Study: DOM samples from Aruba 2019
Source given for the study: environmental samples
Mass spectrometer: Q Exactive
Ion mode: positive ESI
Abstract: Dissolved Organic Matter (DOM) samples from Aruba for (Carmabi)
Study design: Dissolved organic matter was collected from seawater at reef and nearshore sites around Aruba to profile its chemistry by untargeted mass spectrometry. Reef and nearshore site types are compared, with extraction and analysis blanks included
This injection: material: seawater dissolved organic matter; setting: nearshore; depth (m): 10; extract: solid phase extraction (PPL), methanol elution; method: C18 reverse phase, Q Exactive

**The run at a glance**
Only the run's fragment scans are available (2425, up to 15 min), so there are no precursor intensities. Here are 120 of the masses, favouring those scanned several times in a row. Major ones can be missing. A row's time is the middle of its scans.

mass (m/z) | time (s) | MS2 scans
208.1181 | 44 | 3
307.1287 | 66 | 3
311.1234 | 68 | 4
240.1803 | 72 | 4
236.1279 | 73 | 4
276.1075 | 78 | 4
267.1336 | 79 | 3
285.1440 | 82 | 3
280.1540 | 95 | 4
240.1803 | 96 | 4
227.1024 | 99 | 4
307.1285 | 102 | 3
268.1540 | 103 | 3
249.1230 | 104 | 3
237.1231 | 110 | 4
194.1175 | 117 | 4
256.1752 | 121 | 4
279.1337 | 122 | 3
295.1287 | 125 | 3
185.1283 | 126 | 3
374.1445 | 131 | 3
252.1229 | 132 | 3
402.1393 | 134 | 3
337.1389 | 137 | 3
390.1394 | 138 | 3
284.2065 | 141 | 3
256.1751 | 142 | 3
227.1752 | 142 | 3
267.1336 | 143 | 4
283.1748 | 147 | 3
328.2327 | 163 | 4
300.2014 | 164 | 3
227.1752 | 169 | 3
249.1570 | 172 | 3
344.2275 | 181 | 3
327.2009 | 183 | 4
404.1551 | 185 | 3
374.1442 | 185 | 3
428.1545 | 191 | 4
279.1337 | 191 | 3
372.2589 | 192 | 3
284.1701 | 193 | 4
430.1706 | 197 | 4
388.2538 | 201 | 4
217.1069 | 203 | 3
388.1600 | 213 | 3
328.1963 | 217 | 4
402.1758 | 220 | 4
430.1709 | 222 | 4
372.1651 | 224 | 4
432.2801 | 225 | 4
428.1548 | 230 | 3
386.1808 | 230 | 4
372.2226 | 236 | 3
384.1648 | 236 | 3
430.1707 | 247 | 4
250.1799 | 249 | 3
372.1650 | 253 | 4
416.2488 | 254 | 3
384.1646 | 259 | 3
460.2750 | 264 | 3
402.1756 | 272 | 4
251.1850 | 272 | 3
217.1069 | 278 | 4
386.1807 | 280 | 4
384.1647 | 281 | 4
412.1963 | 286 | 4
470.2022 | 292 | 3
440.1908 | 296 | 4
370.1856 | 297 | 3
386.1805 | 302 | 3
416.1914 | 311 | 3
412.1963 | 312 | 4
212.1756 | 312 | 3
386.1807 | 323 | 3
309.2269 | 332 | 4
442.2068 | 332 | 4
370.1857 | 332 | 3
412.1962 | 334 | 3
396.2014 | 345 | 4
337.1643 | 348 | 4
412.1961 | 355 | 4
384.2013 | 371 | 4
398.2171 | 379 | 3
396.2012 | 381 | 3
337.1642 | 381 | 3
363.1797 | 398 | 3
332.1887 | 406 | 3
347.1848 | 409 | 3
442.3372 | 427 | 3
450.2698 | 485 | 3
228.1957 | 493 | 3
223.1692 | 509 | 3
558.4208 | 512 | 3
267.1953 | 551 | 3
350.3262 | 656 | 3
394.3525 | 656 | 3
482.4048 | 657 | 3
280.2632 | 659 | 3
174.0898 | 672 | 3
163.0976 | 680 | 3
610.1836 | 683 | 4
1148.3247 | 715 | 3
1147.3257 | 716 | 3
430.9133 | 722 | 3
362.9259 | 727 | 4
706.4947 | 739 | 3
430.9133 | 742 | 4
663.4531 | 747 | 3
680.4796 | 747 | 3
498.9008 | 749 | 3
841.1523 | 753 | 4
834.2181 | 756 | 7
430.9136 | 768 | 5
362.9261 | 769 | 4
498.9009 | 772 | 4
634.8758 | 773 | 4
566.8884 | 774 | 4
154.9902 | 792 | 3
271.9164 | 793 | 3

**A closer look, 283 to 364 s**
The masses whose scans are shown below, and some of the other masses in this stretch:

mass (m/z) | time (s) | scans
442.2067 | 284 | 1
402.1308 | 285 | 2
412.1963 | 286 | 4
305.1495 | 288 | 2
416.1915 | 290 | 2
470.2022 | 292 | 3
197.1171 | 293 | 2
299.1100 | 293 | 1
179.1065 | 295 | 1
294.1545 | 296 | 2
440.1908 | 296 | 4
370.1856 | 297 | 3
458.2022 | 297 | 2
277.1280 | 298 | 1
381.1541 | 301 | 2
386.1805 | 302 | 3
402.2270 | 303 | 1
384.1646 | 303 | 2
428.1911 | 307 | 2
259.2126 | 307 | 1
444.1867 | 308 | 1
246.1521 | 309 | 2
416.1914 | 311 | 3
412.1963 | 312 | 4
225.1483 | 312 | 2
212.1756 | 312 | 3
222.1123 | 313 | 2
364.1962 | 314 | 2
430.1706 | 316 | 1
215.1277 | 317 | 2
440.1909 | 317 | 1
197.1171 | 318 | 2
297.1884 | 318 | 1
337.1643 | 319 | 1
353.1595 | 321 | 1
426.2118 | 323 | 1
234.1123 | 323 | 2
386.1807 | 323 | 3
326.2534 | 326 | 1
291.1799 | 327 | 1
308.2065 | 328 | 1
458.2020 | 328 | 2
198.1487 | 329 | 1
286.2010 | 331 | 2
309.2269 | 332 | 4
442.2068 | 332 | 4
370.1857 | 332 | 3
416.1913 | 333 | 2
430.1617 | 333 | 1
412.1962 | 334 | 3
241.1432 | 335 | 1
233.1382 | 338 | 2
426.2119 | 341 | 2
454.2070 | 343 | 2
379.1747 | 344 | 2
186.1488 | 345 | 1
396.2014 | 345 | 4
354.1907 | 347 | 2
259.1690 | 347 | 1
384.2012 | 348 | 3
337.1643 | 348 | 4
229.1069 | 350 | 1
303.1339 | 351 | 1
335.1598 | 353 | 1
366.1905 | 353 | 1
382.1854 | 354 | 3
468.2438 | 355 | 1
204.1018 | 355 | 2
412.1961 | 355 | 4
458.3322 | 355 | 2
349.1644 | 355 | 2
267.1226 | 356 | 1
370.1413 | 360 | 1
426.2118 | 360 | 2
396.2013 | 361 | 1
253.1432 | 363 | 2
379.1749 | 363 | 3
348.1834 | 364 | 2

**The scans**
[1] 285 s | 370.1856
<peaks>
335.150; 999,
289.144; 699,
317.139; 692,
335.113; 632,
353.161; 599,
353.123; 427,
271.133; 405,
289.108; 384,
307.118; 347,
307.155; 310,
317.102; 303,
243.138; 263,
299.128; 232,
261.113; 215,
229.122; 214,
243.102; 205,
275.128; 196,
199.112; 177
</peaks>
Likely formula C18H24O7 ([M+NH4]+, ion C18H28NO7+). (p = 0.97).
Peaks:
- m/z 199.112 C14H15O+
- m/z 229.122 C15H17O2+
- m/z 243.102 C15H15O3+
- m/z 243.138 C16H19O2+
- m/z 261.113 C15H17O4+
- m/z 271.133 C17H19O3+
- m/z 275.128 C16H19O4+
- m/z 289.108 C16H17O5+
- m/z 289.144 C17H21O4+
- m/z 299.128 C18H19O4+
- m/z 307.118 C16H19O6+
- m/z 307.155 C17H23O5+ loss of CH5NO2
- m/z 317.139 C18H21O5+ loss of 2 H2O + NH3
- m/z 335.150 C18H23O6+ loss of H2O + NH3
- m/z 353.161 C18H25O7+ loss of NH3

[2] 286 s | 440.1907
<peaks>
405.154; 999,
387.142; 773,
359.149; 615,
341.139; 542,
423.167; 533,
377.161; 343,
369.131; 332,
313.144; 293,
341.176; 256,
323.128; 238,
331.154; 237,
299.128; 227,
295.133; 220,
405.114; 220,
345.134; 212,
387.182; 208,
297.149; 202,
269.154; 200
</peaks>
Likely formula C21H26O9 ([M+NH4]+, ion C21H30NO9+). (p = 0.96).
Peaks:
- m/z 269.154 C18H21O2+ loss of C3H9NO7
- m/z 295.133 C19H19O3+
- m/z 297.149 C19H21O3+
- m/z 299.128 C18H19O4+
- m/z 313.144 C19H21O4+
- m/z 323.128 C20H19O4+
- m/z 331.154 C19H23O5+ loss of C2H7NO4
- m/z 341.139 C20H21O5+
- m/z 345.134 C19H21O6+
- m/z 359.149 C20H23O6+
- m/z 377.161 C20H25O7+ loss of CH5NO2
- m/z 405.154 C21H25O8+ loss of H2O + NH3

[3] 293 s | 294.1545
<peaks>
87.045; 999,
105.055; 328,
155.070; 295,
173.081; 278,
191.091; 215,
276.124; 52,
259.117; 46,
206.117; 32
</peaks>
[M+NH4]+ of C12H20O7; best candidate, uncertain: 3R-[3R-(3R-Hydroxybutyryloxy)-butyryloxy)buteric acid, CC(O)CC(=O)OC(C)CC(=O)OC(C)CC(=O)O. (p = 0.70). Likely class: Carboxylic acids and derivatives.
Structure candidates for C12H20O7 [M+NH4]+, most likely first:
- 0.70 3R-[3R-(3R-Hydroxybutyryloxy)-butyryloxy)buteric acid, CC(O)CC(=O)OC(C)CC(=O)OC(C)CC(=O)O
- 0.30 not listed
Peaks:
- m/z 87.045 C4H7O2+
- m/z 105.055 C4H9O3+ loss of C8H15NO4
- m/z 155.070 C8H11O3+
- m/z 173.081 C8H13O4+ loss of C4H11NO3
- m/z 191.091 C8H15O5+ loss of C4H9NO2

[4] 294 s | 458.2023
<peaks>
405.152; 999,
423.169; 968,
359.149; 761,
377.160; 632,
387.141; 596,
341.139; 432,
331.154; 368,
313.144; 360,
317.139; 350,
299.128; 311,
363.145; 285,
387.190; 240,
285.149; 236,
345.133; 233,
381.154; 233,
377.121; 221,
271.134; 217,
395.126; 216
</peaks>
Composition C21H32NO10+; not identified further. (p = 1.00).
Peaks:
- m/z 285.149 C18H21O3+
- m/z 299.128 C18H19O4+
- m/z 313.144 C19H21O4+
- m/z 317.139 C18H21O5+
- m/z 331.154 C19H23O5+
- m/z 341.139 C20H21O5+
- m/z 345.133 C19H21O6+
- m/z 359.149 C20H23O6+
- m/z 363.145 C19H23O7+
- m/z 377.160 C20H25O7+
- m/z 381.154 C19H25O8+ loss of C2H7NO2
- m/z 387.190 C18H29NO8+•

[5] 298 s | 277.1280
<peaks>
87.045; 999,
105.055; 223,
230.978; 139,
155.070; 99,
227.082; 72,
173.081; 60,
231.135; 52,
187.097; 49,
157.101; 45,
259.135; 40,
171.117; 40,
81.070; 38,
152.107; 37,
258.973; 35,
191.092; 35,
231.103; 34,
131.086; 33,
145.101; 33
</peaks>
Elutes with scan 3, and together they fit one molecule, C12H20O7, as [M+NH4]+ there and [M+H]+ here. [M+H]+ of C12H20O7; a weak lead is 3R-[3R-(3R-Hydroxybutyryloxy)-butyryloxy)buteric acid, CC(O)CC(=O)OC(C)CC(=O)OC(C)CC(=O)O or something close to it. (p = 0.50).
Structure candidates, most likely first:
- 0.43 3R-[3R-(3R-Hydroxybutyryloxy)-butyryloxy)buteric acid, CC(O)CC(=O)OC(C)CC(=O)OC(C)CC(=O)O as [M+H]+
- 0.04 CC(O)CC(=O)OCC(O)C(O)COC(=O)CC(C)O as [M+H-H2O]+
- 0.53 not listed
Peaks:
- m/z 87.045 C4H7O2+ loss of C8H14O5
- m/z 105.055 C4H9O3+ loss of C8H12O4
- m/z 155.070 C8H11O3+ loss of C4H10O4
- m/z 173.081 C8H13O4+ loss of C4H8O3
- m/z 187.097 C9H15O4+ loss of C3H6O3

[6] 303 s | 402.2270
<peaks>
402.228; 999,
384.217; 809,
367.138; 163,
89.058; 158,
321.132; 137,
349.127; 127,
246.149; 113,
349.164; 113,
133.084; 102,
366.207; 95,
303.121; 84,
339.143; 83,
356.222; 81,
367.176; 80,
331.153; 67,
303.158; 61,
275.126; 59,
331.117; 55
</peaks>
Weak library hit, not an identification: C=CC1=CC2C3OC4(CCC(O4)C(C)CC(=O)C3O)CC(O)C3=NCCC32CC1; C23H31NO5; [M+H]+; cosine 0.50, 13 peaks. Formula candidates: C23H32NO5+ 0.87. The first would be C23H31NO5 as [M+H]+. Assuming C23H32NO5+: fragments: 384.217 C23H30NO4+, 366.207 C23H28NO3+, 356.222 C22H30NO3+, 331.153 C19H23O5+, 246.149 C15H20NO2+. Neutral losses: H2O to 384.217, 2 H2O to 366.207, CH2O2 to 356.222.

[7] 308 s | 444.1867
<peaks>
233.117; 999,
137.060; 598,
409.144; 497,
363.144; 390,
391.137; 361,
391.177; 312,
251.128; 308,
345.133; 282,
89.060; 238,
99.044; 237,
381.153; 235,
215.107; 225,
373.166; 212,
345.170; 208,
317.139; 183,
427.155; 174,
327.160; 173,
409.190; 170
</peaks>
Tentative composition C20H30NO10+. (p = 0.60).
Peaks:
- m/z 89.060 C4H9O2+
- m/z 99.044 C5H7O2+
- m/z 137.060 C8H9O2+
- m/z 215.107 C14H15O2+
- m/z 233.117 C14H17O3+
- m/z 251.128 C14H19O4+ loss of C6H11NO6
- m/z 317.139 C18H21O5+
- m/z 345.133 C19H21O6+
- m/z 363.144 C19H23O7+

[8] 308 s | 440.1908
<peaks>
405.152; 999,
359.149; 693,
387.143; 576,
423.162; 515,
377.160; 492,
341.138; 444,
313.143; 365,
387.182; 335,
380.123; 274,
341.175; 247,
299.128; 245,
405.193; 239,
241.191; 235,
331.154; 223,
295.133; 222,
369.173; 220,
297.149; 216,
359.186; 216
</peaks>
Likely formula C21H26O9 ([M+NH4]+, ion C21H30NO9+). (p = 0.96).
Peaks:
- m/z 295.133 C19H19O3+
- m/z 297.149 C19H21O3+
- m/z 299.128 C18H19O4+
- m/z 313.143 C19H21O4+
- m/z 331.154 C19H23O5+ loss of C2H7NO4
- m/z 341.138 C20H21O5+
- m/z 359.149 C20H23O6+
- m/z 377.160 C20H25O7+ loss of CH5NO2
- m/z 387.143 C21H23O7+ loss of 2 H2O + NH3

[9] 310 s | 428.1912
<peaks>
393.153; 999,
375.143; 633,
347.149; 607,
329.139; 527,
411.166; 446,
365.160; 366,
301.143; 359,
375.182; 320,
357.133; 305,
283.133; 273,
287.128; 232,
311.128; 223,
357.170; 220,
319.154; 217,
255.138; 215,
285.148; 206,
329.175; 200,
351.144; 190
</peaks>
Likely formula C20H26O9 ([M+NH4]+, ion C20H30NO9+). (p = 0.99).
Peaks:
- m/z 255.138 C17H19O2+
- m/z 283.133 C18H19O3+
- m/z 285.148 C18H21O3+
- m/z 287.128 C17H19O4+
- m/z 301.143 C18H21O4+
- m/z 311.128 C19H19O4+
- m/z 319.154 C18H23O5+ loss of C2H7NO4
- m/z 329.139 C19H21O5+
- m/z 347.149 C19H23O6+
- m/z 351.144 C18H23O7+ loss of C2H7NO2
- m/z 357.133 C20H21O6+
- m/z 365.160 C19H25O7+ loss of CH5NO2
- m/z 375.143 C20H23O7+ loss of 2 H2O + NH3
- m/z 411.166 C20H27O9+ loss of NH3

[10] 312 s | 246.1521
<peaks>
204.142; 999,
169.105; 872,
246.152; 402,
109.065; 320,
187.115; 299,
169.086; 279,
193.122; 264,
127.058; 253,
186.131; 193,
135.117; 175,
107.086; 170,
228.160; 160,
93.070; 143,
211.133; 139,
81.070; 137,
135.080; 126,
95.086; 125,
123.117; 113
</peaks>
Likely formula C12H23NO2S ([M+H]+, ion C12H24NO2S+). (p = 0.76).
Peaks:
- m/z 81.070 C6H9+ loss of C6H15NO2S
- m/z 93.070 C7H9+
- m/z 95.086 C7H11+ loss of C5H13NO2S
- m/z 107.086 C8H11+
- m/z 109.065 C7H9O+
- m/z 123.117 C9H15+ loss of C3H9NO2S
- m/z 127.058 C7H11S+ loss of C5H13NO2
- m/z 135.080 C9H11O+
- m/z 135.117 C10H15+
- m/z 169.105 C10H17S+ loss of C2H7NO2
- m/z 186.131 C10H20NS+ loss of C2H4O2
- m/z 187.115 C10H19OS+ loss of C2H5NO
- m/z 204.142 C10H22NOS+ loss of C2H2O
- m/z 246.152 C12H24NO2S+ (precursor)

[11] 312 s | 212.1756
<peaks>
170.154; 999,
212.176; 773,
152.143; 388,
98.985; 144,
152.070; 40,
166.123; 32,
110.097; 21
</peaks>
Likely formula C11H21N3O ([M+H]+, ion C11H22N3O+). (p = 0.80).
Peaks:
- m/z 152.143 C10H18N+ loss of CH4N2O
- m/z 170.154 C10H20NO+ loss of CH2N2
- m/z 212.176 C11H22N3O+ (precursor)

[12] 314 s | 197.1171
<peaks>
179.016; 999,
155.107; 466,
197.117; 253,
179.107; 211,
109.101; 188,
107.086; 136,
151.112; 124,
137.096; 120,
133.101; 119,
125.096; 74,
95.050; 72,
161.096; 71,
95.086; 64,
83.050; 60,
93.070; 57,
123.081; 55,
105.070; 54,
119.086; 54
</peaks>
[M+H]+ of C11H16O3; best candidate, uncertain: Loliolide, CC1(C)CC(O)CC2(C)OC(=O)C=C12. (p = 0.51).
Structure candidates for C11H16O3 [M+H]+, most likely first:
- 0.51 Loliolide, CC1(C)CC(O)CC2(C)OC(=O)C=C12
- 0.03 2-acetyl-4,4,6-trimethylcyclohexane-1,3-dione, CC(=O)C1C(=O)C(C)CC(C)(C)C1=O
- 0.46 not listed
Peaks:
- m/z 83.050 C5H7O+ loss of C6H10O2
- m/z 93.070 C7H9+ loss of C4H8O3
- m/z 95.050 C6H7O+ loss of C5H10O2
- m/z 95.086 C7H11+ loss of C4H6O3
- m/z 105.070 C8H9+ loss of C3H8O3
- m/z 107.086 C8H11+ loss of C3H6O3
- m/z 109.101 C8H13+ loss of C3H4O3
- m/z 119.086 C9H11+ loss of C2H6O3
- m/z 123.081 C8H11O+ loss of C3H6O2
- m/z 125.096 C8H13O+ loss of C3H4O2
- m/z 133.101 C10H13+ loss of CH2O2 + H2O
- m/z 137.096 C9H13O+ loss of C2H4O2
- m/z 151.112 C10H15O+ loss of CH2O2
- m/z 155.107 C9H15O2+ loss of C2H2O
- m/z 161.096 C11H13O+ loss of 2 H2O
- m/z 179.107 C11H15O2+ loss of H2O
- m/z 197.117 C11H17O3+ (precursor)

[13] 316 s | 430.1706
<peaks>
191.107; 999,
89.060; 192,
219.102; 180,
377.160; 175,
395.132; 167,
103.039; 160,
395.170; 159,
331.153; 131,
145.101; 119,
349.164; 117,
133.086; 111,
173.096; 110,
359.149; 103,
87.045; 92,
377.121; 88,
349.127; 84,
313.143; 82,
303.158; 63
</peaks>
Tentative composition C19H28NO10+. (p = 0.72).
Peaks:
- m/z 87.045 C4H7O2+
- m/z 89.060 C4H9O2+
- m/z 103.039 C4H7O3+
- m/z 133.086 C6H13O3+
- m/z 145.101 C11H13+
- m/z 173.096 C12H13O+
- m/z 191.107 C12H15O2+
- m/z 219.102 C13H15O3+

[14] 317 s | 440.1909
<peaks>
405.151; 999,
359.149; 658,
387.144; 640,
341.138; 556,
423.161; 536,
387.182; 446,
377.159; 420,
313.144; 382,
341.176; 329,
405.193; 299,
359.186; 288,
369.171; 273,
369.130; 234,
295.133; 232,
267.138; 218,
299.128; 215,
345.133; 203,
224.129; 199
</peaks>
Likely formula C21H26O9 ([M+NH4]+, ion C21H30NO9+). (p = 0.97).
Peaks:
- m/z 224.129 C12H18NO3+
- m/z 267.138 C18H19O2+
- m/z 295.133 C19H19O3+
- m/z 299.128 C18H19O4+
- m/z 313.144 C19H21O4+
- m/z 341.138 C20H21O5+
- m/z 345.133 C19H21O6+
- m/z 359.149 C20H23O6+
- m/z 377.159 C20H25O7+ loss of CH5NO2
- m/z 387.144 C21H23O7+ loss of 2 H2O + NH3

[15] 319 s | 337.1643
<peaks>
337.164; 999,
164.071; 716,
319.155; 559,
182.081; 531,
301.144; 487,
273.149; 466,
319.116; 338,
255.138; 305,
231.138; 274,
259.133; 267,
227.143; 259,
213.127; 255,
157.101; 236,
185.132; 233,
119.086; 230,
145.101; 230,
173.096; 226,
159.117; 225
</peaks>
Likely formula C18H24O6 ([M+H]+, ion C18H25O6+). (p = 0.93).
Peaks:
- m/z 119.086 C9H11+
- m/z 145.101 C11H13+ loss of C7H12O6
- m/z 157.101 C12H13+ loss of C6H12O6
- m/z 159.117 C12H15+ loss of C6H10O6
- m/z 173.096 C12H13O+ loss of C6H12O5
- m/z 185.132 C14H17+ loss of C4H8O6
- m/z 213.127 C15H17O+ loss of C3H8O5
- m/z 227.143 C16H19O+ loss of C2H6O5
- m/z 231.138 C15H19O2+ loss of C3H6O4
- m/z 255.138 C17H19O2+
- m/z 259.133 C16H19O3+ loss of C2H6O3
- m/z 273.149 C17H21O3+ loss of CH2O2 + H2O
- m/z 301.144 C18H21O4+ loss of 2 H2O
- m/z 319.155 C18H23O5+ loss of H2O
- m/z 337.164 C18H25O6+ (precursor)

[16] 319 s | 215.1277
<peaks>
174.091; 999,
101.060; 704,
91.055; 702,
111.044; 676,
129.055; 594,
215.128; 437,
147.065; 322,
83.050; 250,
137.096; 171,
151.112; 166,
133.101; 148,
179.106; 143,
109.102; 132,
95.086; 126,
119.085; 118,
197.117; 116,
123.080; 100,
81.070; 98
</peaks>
Likely formula C11H18O4 ([M+H]+, ion C11H19O4+). (p = 0.75).
Peaks:
- m/z 81.070 C6H9+ loss of C5H10O4
- m/z 83.050 C5H7O+ loss of C6H12O3
- m/z 91.055 C7H7+
- m/z 95.086 C7H11+ loss of C4H8O4
- m/z 101.060 C5H9O2+ loss of C6H10O2
- m/z 109.102 C8H13+ loss of C3H6O4
- m/z 111.044 C6H7O2+ loss of C5H12O2
- m/z 119.085 C9H11+
- m/z 123.080 C8H11O+ loss of C3H8O3
- m/z 129.055 C6H9O3+ loss of C5H10O
- m/z 133.101 C10H13+
- m/z 137.096 C9H13O+ loss of C2H6O3
- m/z 147.065 C6H11O4+ loss of C5H8
- m/z 151.112 C10H15O+ loss of CH2O2 + H2O
- m/z 179.106 C11H15O2+ loss of 2 H2O
- m/z 197.117 C11H17O3+ loss of H2O
- m/z 215.128 C11H19O4+ (precursor)

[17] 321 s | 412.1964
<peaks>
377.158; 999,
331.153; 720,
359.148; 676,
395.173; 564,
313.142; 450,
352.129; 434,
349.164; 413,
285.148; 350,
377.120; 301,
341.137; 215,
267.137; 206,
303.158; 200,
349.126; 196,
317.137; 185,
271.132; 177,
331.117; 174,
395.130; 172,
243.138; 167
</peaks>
Likely formula C20H26O8 ([M+NH4]+, ion C20H30NO8+).

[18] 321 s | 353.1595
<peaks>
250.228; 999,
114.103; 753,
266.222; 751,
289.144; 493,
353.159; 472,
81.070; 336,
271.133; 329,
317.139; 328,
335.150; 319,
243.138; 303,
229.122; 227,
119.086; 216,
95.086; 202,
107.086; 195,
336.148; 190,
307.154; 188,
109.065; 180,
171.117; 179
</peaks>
Likely formula C18H24O7 ([M+H]+, ion C18H25O7+). (p = 0.88).
Peaks:
- m/z 81.070 C6H9+
- m/z 95.086 C7H11+
- m/z 107.086 C8H11+
- m/z 109.065 C7H9O+
- m/z 119.086 C9H11+
- m/z 171.117 C13H15+ loss of C5H10O7
- m/z 229.122 C15H17O2+ loss of C3H8O5
- m/z 243.138 C16H19O2+ loss of C2H6O5
- m/z 271.133 C17H19O3+
- m/z 289.144 C17H21O4+ loss of CH2O2 + H2O
- m/z 307.154 C17H23O5+ loss of CH2O2
- m/z 317.139 C18H21O5+ loss of 2 H2O
- m/z 335.150 C18H23O6+ loss of H2O
- m/z 353.159 C18H25O7+ (precursor)

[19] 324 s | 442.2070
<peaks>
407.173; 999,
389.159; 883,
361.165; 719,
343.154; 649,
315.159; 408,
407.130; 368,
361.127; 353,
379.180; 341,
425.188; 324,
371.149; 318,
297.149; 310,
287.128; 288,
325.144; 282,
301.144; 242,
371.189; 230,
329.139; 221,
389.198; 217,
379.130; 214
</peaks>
Likely formula C21H28O9 ([M+NH4]+, ion C21H32NO9+). (p = 0.96).
Peaks:
- m/z 297.149 C19H21O3+
- m/z 301.144 C18H21O4+
- m/z 315.159 C19H23O4+
- m/z 325.144 C20H21O4+
- m/z 329.139 C19H21O5+
- m/z 343.154 C20H23O5+
- m/z 361.165 C20H25O6+
- m/z 371.149 C21H23O6+
- m/z 389.159 C21H25O7+ loss of 2 H2O + NH3

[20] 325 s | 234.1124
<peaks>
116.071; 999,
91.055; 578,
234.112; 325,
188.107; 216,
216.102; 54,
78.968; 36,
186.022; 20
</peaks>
[M+H]+ of C13H15NO3; best candidate, uncertain: 1-(2-phenylacetyl)pyrrolidine-2-carboxylic acid, O=C(O)C1CCCN1C(=O)Cc1ccccc1. (p = 0.52). Likely class: Carboxylic acids and derivatives.
Structure candidates for C13H15NO3 [M+H]+, most likely first:
- 0.52 1-(2-phenylacetyl)pyrrolidine-2-carboxylic acid, O=C(O)C1CCCN1C(=O)Cc1ccccc1
- 0.48 not listed
Peaks:
- m/z 91.055 C7H7+ loss of C6H9NO3
- m/z 116.071 C5H10NO2+ loss of C8H6O
- m/z 188.107 C12H14NO+ loss of CH2O2
- m/z 216.102 C13H14NO2+ loss of H2O
- m/z 234.112 C13H16NO3+ (precursor)

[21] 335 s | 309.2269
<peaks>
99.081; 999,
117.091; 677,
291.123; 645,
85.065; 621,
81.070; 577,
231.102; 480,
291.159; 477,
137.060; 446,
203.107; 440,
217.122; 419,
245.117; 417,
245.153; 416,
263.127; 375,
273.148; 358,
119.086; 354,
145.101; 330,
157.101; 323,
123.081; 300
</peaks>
Tentative composition C15H33O6+. (p = 0.81).
Peaks:
- m/z 81.070 C6H9+
- m/z 85.065 C5H9O+
- m/z 99.081 C6H11O+
- m/z 117.091 C6H13O2+ loss of C9H20O4
- m/z 119.086 C9H11+
- m/z 123.081 C8H11O+
- m/z 137.060 C8H9O2+
- m/z 145.101 C11H13+
- m/z 157.101 C12H13+

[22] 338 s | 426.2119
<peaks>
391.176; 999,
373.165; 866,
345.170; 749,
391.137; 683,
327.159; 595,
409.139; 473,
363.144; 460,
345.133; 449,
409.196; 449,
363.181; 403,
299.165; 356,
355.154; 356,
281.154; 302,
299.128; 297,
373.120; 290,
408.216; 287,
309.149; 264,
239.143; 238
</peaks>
Likely formula C21H28O8 ([M+NH4]+, ion C21H32NO8+). (p = 0.90).
Peaks:
- m/z 281.154 C19H21O2+
- m/z 299.128 C18H19O4+
- m/z 299.165 C19H23O3+
- m/z 309.149 C20H21O3+
- m/z 327.159 C20H23O4+
- m/z 345.133 C19H21O6+
- m/z 345.170 C20H25O5+
- m/z 355.154 C21H23O5+
- m/z 363.144 C19H23O7+
- m/z 363.181 C20H27O6+ loss of CH5NO2
- m/z 373.165 C21H25O6+ loss of 2 H2O + NH3
- m/z 391.176 C21H27O7+ loss of H2O + NH3

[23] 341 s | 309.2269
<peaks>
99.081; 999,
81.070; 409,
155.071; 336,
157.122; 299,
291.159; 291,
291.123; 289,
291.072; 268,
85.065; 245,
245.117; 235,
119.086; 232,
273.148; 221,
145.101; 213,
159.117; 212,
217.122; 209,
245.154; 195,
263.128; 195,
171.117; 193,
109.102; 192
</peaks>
Likely formula C15H32O6 ([M+H]+, ion C15H33O6+). A better scan would help confirm this. (p = 0.92).
Structure candidates for C15H32O6 [M+H]+, most likely first:
- 0.07 1-[2,2-bis(2-hydroxypropoxymethyl)butoxy]propan-2-ol, CCC(COCC(C)O)(COCC(C)O)COCC(C)O
- 0.06 3-[2,2-bis(3-hydroxypropoxymethyl)butoxy]propan-1-ol, CCC(COCCCO)(COCCCO)COCCCO
- 0.87 not listed
Peaks:
- m/z 81.070 C6H9+
- m/z 85.065 C5H9O+
- m/z 99.081 C6H11O+
- m/z 109.102 C8H13+
- m/z 119.086 C9H11+
- m/z 145.101 C11H13+
- m/z 155.071 C8H11O3+
- m/z 157.122 C9H17O2+
- m/z 159.117 C12H15+

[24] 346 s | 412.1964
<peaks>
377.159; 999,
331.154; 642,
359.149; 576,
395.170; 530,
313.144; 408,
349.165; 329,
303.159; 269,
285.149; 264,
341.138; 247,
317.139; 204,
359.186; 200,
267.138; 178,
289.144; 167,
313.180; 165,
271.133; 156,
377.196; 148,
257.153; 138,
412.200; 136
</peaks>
Likely formula C20H26O8 ([M+NH4]+, ion C20H30NO8+). (p = 0.98).
Peaks:
- m/z 267.138 C18H19O2+
- m/z 271.133 C17H19O3+
- m/z 285.149 C18H21O3+
- m/z 289.144 C17H21O4+ loss of C3H9NO4
- m/z 303.159 C18H23O4+ loss of C2H7NO4
- m/z 313.144 C19H21O4+
- m/z 317.139 C18H21O5+
- m/z 331.154 C19H23O5+
- m/z 341.138 C20H21O5+
- m/z 349.165 C19H25O6+ loss of CH5NO2
- m/z 359.149 C20H23O6+ loss of 2 H2O + NH3
- m/z 395.170 C20H27O8+ loss of NH3
- m/z 412.200 C20H30NO8+ (precursor)

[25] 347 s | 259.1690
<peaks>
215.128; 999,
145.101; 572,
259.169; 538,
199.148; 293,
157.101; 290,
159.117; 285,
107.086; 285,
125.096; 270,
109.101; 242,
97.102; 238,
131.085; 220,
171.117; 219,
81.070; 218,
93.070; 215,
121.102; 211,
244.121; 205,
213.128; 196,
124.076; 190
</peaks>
Composition C17H23O2+; not identified further. (p = 0.99).
Peaks:
- m/z 81.070 C6H9+ loss of C11H14O2
- m/z 93.070 C7H9+ loss of C10H14O2
- m/z 97.102 C7H13+ loss of C10H10O2
- m/z 107.086 C8H11+ loss of C9H12O2
- m/z 109.101 C8H13+ loss of C9H10O2
- m/z 121.102 C9H13+ loss of C8H10O2
- m/z 125.096 C8H13O+ loss of C9H10O
- m/z 131.085 C10H11+ loss of C7H12O2
- m/z 145.101 C11H13+ loss of C6H10O2
- m/z 157.101 C12H13+ loss of C5H10O2
- m/z 159.117 C12H15+ loss of C5H8O2
- m/z 171.117 C13H15+ loss of C4H8O2
- m/z 199.148 C15H19+ loss of C2H4O2
- m/z 213.128 C15H17O+ loss of C2H6O
- m/z 259.169 C17H23O2+ (precursor)

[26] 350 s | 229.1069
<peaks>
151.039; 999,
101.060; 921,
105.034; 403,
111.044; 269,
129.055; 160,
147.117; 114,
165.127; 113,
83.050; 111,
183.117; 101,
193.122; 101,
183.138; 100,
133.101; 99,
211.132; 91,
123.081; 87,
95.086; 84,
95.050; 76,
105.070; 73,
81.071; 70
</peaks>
Likely formula C11H16O5 ([M+H]+, ion C11H17O5+). (p = 0.84).
Peaks:
- m/z 81.071 C6H9+ loss of C5H8O5
- m/z 83.050 C5H7O+ loss of C6H10O4
- m/z 95.050 C6H7O+ loss of C5H10O4
- m/z 95.086 C7H11+ loss of C4H6O5
- m/z 101.060 C5H9O2+ loss of C6H8O3
- m/z 105.034 C7H5O+
- m/z 105.070 C8H9+ loss of C3H8O5
- m/z 111.044 C6H7O2+ loss of C5H10O3
- m/z 123.081 C8H11O+ loss of C3H6O4
- m/z 129.055 C6H9O3+ loss of C5H8O2
- m/z 133.101 C10H13+ loss of CH4O5
- m/z 151.039 C8H7O3+

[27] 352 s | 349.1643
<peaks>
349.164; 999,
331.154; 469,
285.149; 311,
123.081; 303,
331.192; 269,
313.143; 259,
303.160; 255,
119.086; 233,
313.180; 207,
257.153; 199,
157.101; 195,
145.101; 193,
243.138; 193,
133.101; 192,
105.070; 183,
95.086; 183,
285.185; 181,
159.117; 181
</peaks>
Composition C19H25O6+; not identified further. (p = 1.00).
Peaks:
- m/z 95.086 C7H11+
- m/z 105.070 C8H9+
- m/z 119.086 C9H11+
- m/z 123.081 C8H11O+
- m/z 133.101 C10H13+
- m/z 145.101 C11H13+
- m/z 157.101 C12H13+ loss of C7H12O6
- m/z 159.117 C12H15+ loss of C7H10O6
- m/z 243.138 C16H19O2+ loss of C3H6O4
- m/z 257.153 C17H21O2+ loss of C2H4O4
- m/z 285.149 C18H21O3+ loss of CH2O2 + H2O
- m/z 303.160 C18H23O4+ loss of CH2O2
- m/z 313.143 C19H21O4+ loss of 2 H2O
- m/z 331.154 C19H23O5+ loss of H2O
- m/z 349.164 C19H25O6+ (precursor)

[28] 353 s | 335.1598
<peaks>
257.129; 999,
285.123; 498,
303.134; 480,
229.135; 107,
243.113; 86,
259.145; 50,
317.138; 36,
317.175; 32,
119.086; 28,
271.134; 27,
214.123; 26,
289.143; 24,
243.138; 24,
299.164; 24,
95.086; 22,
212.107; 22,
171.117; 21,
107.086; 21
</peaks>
Likely formula C17H22N2O5 ([M+H]+, ion C17H23N2O5+). (p = 0.91).
Peaks:
- m/z 229.135 C14H17N2O+ loss of C3H6O4
- m/z 243.113 C14H15N2O2+ loss of C3H8O3
- m/z 257.129 C15H17N2O2+ loss of C2H6O3
- m/z 259.145 C15H19N2O2+ loss of C2H4O3
- m/z 285.123 C16H17N2O3+
- m/z 303.134 C16H19N2O4+ loss of CH4O

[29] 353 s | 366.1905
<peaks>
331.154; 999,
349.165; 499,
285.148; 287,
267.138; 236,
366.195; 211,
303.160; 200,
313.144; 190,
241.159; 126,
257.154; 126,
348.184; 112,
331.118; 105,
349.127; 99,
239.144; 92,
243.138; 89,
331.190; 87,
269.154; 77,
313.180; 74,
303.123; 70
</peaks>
Composition C19H28NO6+; not identified further. (p = 1.00).
Peaks:
- m/z 239.144 C17H19O+
- m/z 241.159 C17H21O+ loss of C2H7NO5
- m/z 243.138 C16H19O2+ loss of C3H9NO4
- m/z 257.154 C17H21O2+ loss of C2H7NO4
- m/z 267.138 C18H19O2+
- m/z 269.154 C18H21O2+
- m/z 285.148 C18H21O3+
- m/z 303.123 C17H19O5+
- m/z 303.160 C18H23O4+ loss of CH5NO2
- m/z 313.144 C19H21O4+ loss of 2 H2O + NH3
- m/z 331.154 C19H23O5+ loss of H2O + NH3
- m/z 349.165 C19H25O6+ loss of NH3
- m/z 366.195 C19H28NO6+ (precursor)

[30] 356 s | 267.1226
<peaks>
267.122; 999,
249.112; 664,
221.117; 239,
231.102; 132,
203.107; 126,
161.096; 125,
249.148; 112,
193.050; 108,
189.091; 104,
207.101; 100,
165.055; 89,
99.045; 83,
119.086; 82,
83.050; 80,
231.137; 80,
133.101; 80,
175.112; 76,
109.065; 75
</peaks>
Composition C14H19O5+; not identified further. (p = 0.99).
Structure candidates for C14H18O5 [M+H]+, most likely first:
- 0.10 CC1C(=O)OC2C(=O)C3(CCC(=O)O3)C(C)CCC12
- 0.90 not listed
Peaks:
- m/z 83.050 C5H7O+ loss of C9H12O4
- m/z 99.045 C5H7O2+ loss of C9H12O3
- m/z 109.065 C7H9O+ loss of C7H10O4
- m/z 119.086 C9H11+ loss of C5H8O5
- m/z 133.101 C10H13+ loss of C4H6O5
- m/z 161.096 C11H13O+ loss of C3H6O4
- m/z 165.055 C9H9O3+ loss of C5H10O2
- m/z 175.112 C12H15O+ loss of C2H4O4
- m/z 189.091 C12H13O2+ loss of C2H6O3
- m/z 193.050 C10H9O4+ loss of C4H10O
- m/z 203.107 C13H15O2+ loss of CH2O2 + H2O
- m/z 207.101 C12H15O3+ loss of C2H4O2
- m/z 221.117 C13H17O3+ loss of CH2O2
- m/z 231.102 C14H15O3+ loss of 2 H2O
- m/z 249.112 C14H17O4+ loss of H2O
- m/z 267.122 C14H19O5+ (precursor)

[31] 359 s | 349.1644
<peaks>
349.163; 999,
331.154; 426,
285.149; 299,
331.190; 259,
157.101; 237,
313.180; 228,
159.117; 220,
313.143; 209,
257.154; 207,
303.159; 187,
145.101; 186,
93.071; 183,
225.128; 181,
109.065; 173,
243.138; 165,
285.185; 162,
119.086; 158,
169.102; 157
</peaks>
Likely formula C19H24O6 ([M+H]+, ion C19H25O6+). (p = 0.87).
Peaks:
- m/z 93.071 C7H9+
- m/z 109.065 C7H9O+
- m/z 119.086 C9H11+
- m/z 145.101 C11H13+
- m/z 157.101 C12H13+ loss of C7H12O6
- m/z 159.117 C12H15+ loss of C7H10O6
- m/z 169.102 C13H13+ loss of C6H12O6
- m/z 225.128 C16H17O+ loss of C3H8O5
- m/z 243.138 C16H19O2+ loss of C3H6O4
- m/z 257.154 C17H21O2+ loss of C2H4O4
- m/z 285.149 C18H21O3+ loss of CH2O2 + H2O
- m/z 303.159 C18H23O4+ loss of CH2O2
- m/z 313.143 C19H21O4+ loss of 2 H2O
- m/z 331.154 C19H23O5+ loss of H2O
- m/z 349.163 C19H25O6+ (precursor)

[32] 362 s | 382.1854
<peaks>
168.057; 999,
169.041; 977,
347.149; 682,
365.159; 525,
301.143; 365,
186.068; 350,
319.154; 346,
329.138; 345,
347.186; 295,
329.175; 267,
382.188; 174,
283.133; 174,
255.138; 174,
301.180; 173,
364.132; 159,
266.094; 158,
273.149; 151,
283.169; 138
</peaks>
Likely formula C19H24O7 ([M+NH4]+, ion C19H28NO7+). (p = 0.99).
Peaks:
- m/z 168.057 C12H8O+•
- m/z 186.068 C12H10O2+•
- m/z 255.138 C17H19O2+
- m/z 266.094 C17H14O3+•
- m/z 273.149 C17H21O3+ loss of C2H7NO4
- m/z 283.133 C18H19O3+
- m/z 301.143 C18H21O4+
- m/z 319.154 C18H23O5+ loss of CH5NO2
- m/z 329.138 C19H21O5+ loss of 2 H2O + NH3
- m/z 347.149 C19H23O6+ loss of H2O + NH3
- m/z 365.159 C19H25O7+ loss of NH3
- m/z 382.188 C19H28NO7+ (precursor)

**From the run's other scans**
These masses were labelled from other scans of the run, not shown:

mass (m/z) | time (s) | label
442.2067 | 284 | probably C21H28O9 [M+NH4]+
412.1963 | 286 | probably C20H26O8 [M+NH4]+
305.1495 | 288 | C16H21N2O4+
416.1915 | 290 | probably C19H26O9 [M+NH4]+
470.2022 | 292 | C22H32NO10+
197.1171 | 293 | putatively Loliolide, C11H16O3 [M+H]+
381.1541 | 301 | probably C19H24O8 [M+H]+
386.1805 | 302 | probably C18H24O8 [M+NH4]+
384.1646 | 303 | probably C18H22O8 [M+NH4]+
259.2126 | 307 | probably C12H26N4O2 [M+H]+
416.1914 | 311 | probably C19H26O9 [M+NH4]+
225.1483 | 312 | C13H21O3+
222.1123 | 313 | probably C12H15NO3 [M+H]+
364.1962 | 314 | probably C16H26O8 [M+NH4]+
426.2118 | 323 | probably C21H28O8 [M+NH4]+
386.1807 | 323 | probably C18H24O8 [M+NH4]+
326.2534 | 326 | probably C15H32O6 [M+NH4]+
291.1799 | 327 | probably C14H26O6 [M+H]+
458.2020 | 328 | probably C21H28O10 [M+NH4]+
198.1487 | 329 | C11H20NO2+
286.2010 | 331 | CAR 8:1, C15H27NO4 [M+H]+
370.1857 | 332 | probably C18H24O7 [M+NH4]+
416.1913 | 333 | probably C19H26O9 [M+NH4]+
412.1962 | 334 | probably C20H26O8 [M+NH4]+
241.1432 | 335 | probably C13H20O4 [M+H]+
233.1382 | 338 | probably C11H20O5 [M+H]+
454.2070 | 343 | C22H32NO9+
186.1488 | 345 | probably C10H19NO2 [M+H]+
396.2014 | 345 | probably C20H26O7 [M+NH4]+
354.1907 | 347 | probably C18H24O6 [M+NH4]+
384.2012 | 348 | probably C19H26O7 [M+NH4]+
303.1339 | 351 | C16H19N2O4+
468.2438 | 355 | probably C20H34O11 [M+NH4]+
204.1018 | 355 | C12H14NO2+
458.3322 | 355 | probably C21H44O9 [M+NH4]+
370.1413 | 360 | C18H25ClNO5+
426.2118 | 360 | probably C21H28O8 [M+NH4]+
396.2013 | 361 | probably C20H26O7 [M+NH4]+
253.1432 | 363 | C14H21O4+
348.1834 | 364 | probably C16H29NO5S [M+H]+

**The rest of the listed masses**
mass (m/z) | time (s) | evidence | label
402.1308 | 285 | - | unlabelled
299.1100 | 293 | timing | probably [M+Na]+ of the molecule that gives 277.1280 (C12H20O7)
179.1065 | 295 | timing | probably [M+H-H2O]+ of the molecule that gives 197.1171 (putatively Loliolide)
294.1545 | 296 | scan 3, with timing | probably [M+NH4]+ of the molecule that gives 277.1280 (C12H20O7)
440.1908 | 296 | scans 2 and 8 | probably C21H26O9 [M+NH4]+
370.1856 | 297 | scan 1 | probably C18H24O7 [M+NH4]+
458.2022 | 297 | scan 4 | C21H32NO10+
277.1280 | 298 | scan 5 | tentatively 3R-[3R-(3R-Hydroxybutyryloxy)-butyryloxy)buteric acid or an isomer, C12H20O7 [M+H]+
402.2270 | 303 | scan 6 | unlabelled
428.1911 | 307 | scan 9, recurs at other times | probably C20H26O9 [M+NH4]+ (perhaps background, or a peak's tail)
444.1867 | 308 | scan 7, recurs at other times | tentatively C20H30NO10+ (perhaps background, or a peak's tail)
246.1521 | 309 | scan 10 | probably C12H23NO2S [M+H]+
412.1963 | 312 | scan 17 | probably C20H26O8 [M+NH4]+
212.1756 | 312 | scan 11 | probably C11H21N3O [M+H]+
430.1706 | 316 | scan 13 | tentatively C19H28NO10+
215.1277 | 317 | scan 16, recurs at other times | probably C11H18O4 [M+H]+ (perhaps background, or a peak's tail)
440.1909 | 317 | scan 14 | probably C21H26O9 [M+NH4]+
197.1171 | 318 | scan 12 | tentatively Loliolide, C11H16O3 [M+H]+
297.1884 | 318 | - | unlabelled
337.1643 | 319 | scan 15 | probably C18H24O6 [M+H]+
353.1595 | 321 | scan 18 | probably C18H24O7 [M+H]+
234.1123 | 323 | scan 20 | tentatively 1-(2-phenylacetyl)pyrrolidine-2-carboxylic acid, C13H15NO3 [M+H]+
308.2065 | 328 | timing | probably [M+NH4]+ of the molecule that gives 291.1799 (C14H26O6)
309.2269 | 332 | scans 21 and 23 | probably C15H32O6 [M+H]+
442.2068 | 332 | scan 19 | probably C21H28O9 [M+NH4]+
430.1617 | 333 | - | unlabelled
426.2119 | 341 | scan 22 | probably C21H28O8 [M+NH4]+
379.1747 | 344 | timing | probably [M+H]+ of the molecule that gives 396.2014 (C20H26O7)
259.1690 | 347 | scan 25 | C17H23O2+
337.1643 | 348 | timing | probably [M+H]+ of the molecule that gives 354.1907 (C18H24O6)
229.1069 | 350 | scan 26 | probably C11H16O5 [M+H]+
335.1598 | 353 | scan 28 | probably C17H22N2O5 [M+H]+
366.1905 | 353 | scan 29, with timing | probably [M+NH4]+ of the molecule that gives 349.1644 (C19H24O6)
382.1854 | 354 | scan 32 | probably C19H24O7 [M+NH4]+
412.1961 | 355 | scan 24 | probably C20H26O8 [M+NH4]+
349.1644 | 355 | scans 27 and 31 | probably C19H24O6 [M+H]+
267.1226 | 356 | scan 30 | C14H19O5+
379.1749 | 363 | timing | probably [M+H]+ of the molecule that gives 396.2013 (C20H26O7)

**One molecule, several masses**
- At 293 s, 2 masses probably come from one molecule, putatively Loliolide (C11H16O3): 197.1171 [M+H]+ and 179.1065 [M+H-H2O]+.
- At 298 s, 3 masses probably come from one molecule, tentatively 3R-[3R-(3R-Hydroxybutyryloxy)-butyryloxy)buteric acid or an isomer (C12H20O7): 277.1280 [M+H]+, 299.1100 [M+Na]+ and 294.1545 [M+NH4]+.
- At 327 s, 2 masses probably come from one molecule, C14H26O6: 291.1799 [M+H]+ and 308.2065 [M+NH4]+.
- At 345 s, 2 masses probably come from one molecule, C20H26O7: 396.2014 [M+NH4]+ and 379.1747 [M+H]+.
- At 347 s, 2 masses probably come from one molecule, C18H24O6: 354.1907 [M+NH4]+ and 337.1643 [M+H]+.
- At 355 s, 2 masses probably come from one molecule, C19H24O6: 349.1644 [M+H]+ and 366.1905 [M+NH4]+.
- At 361 s, 2 masses probably come from one molecule, C20H26O7: 396.2013 [M+NH4]+ and 379.1749 [M+H]+.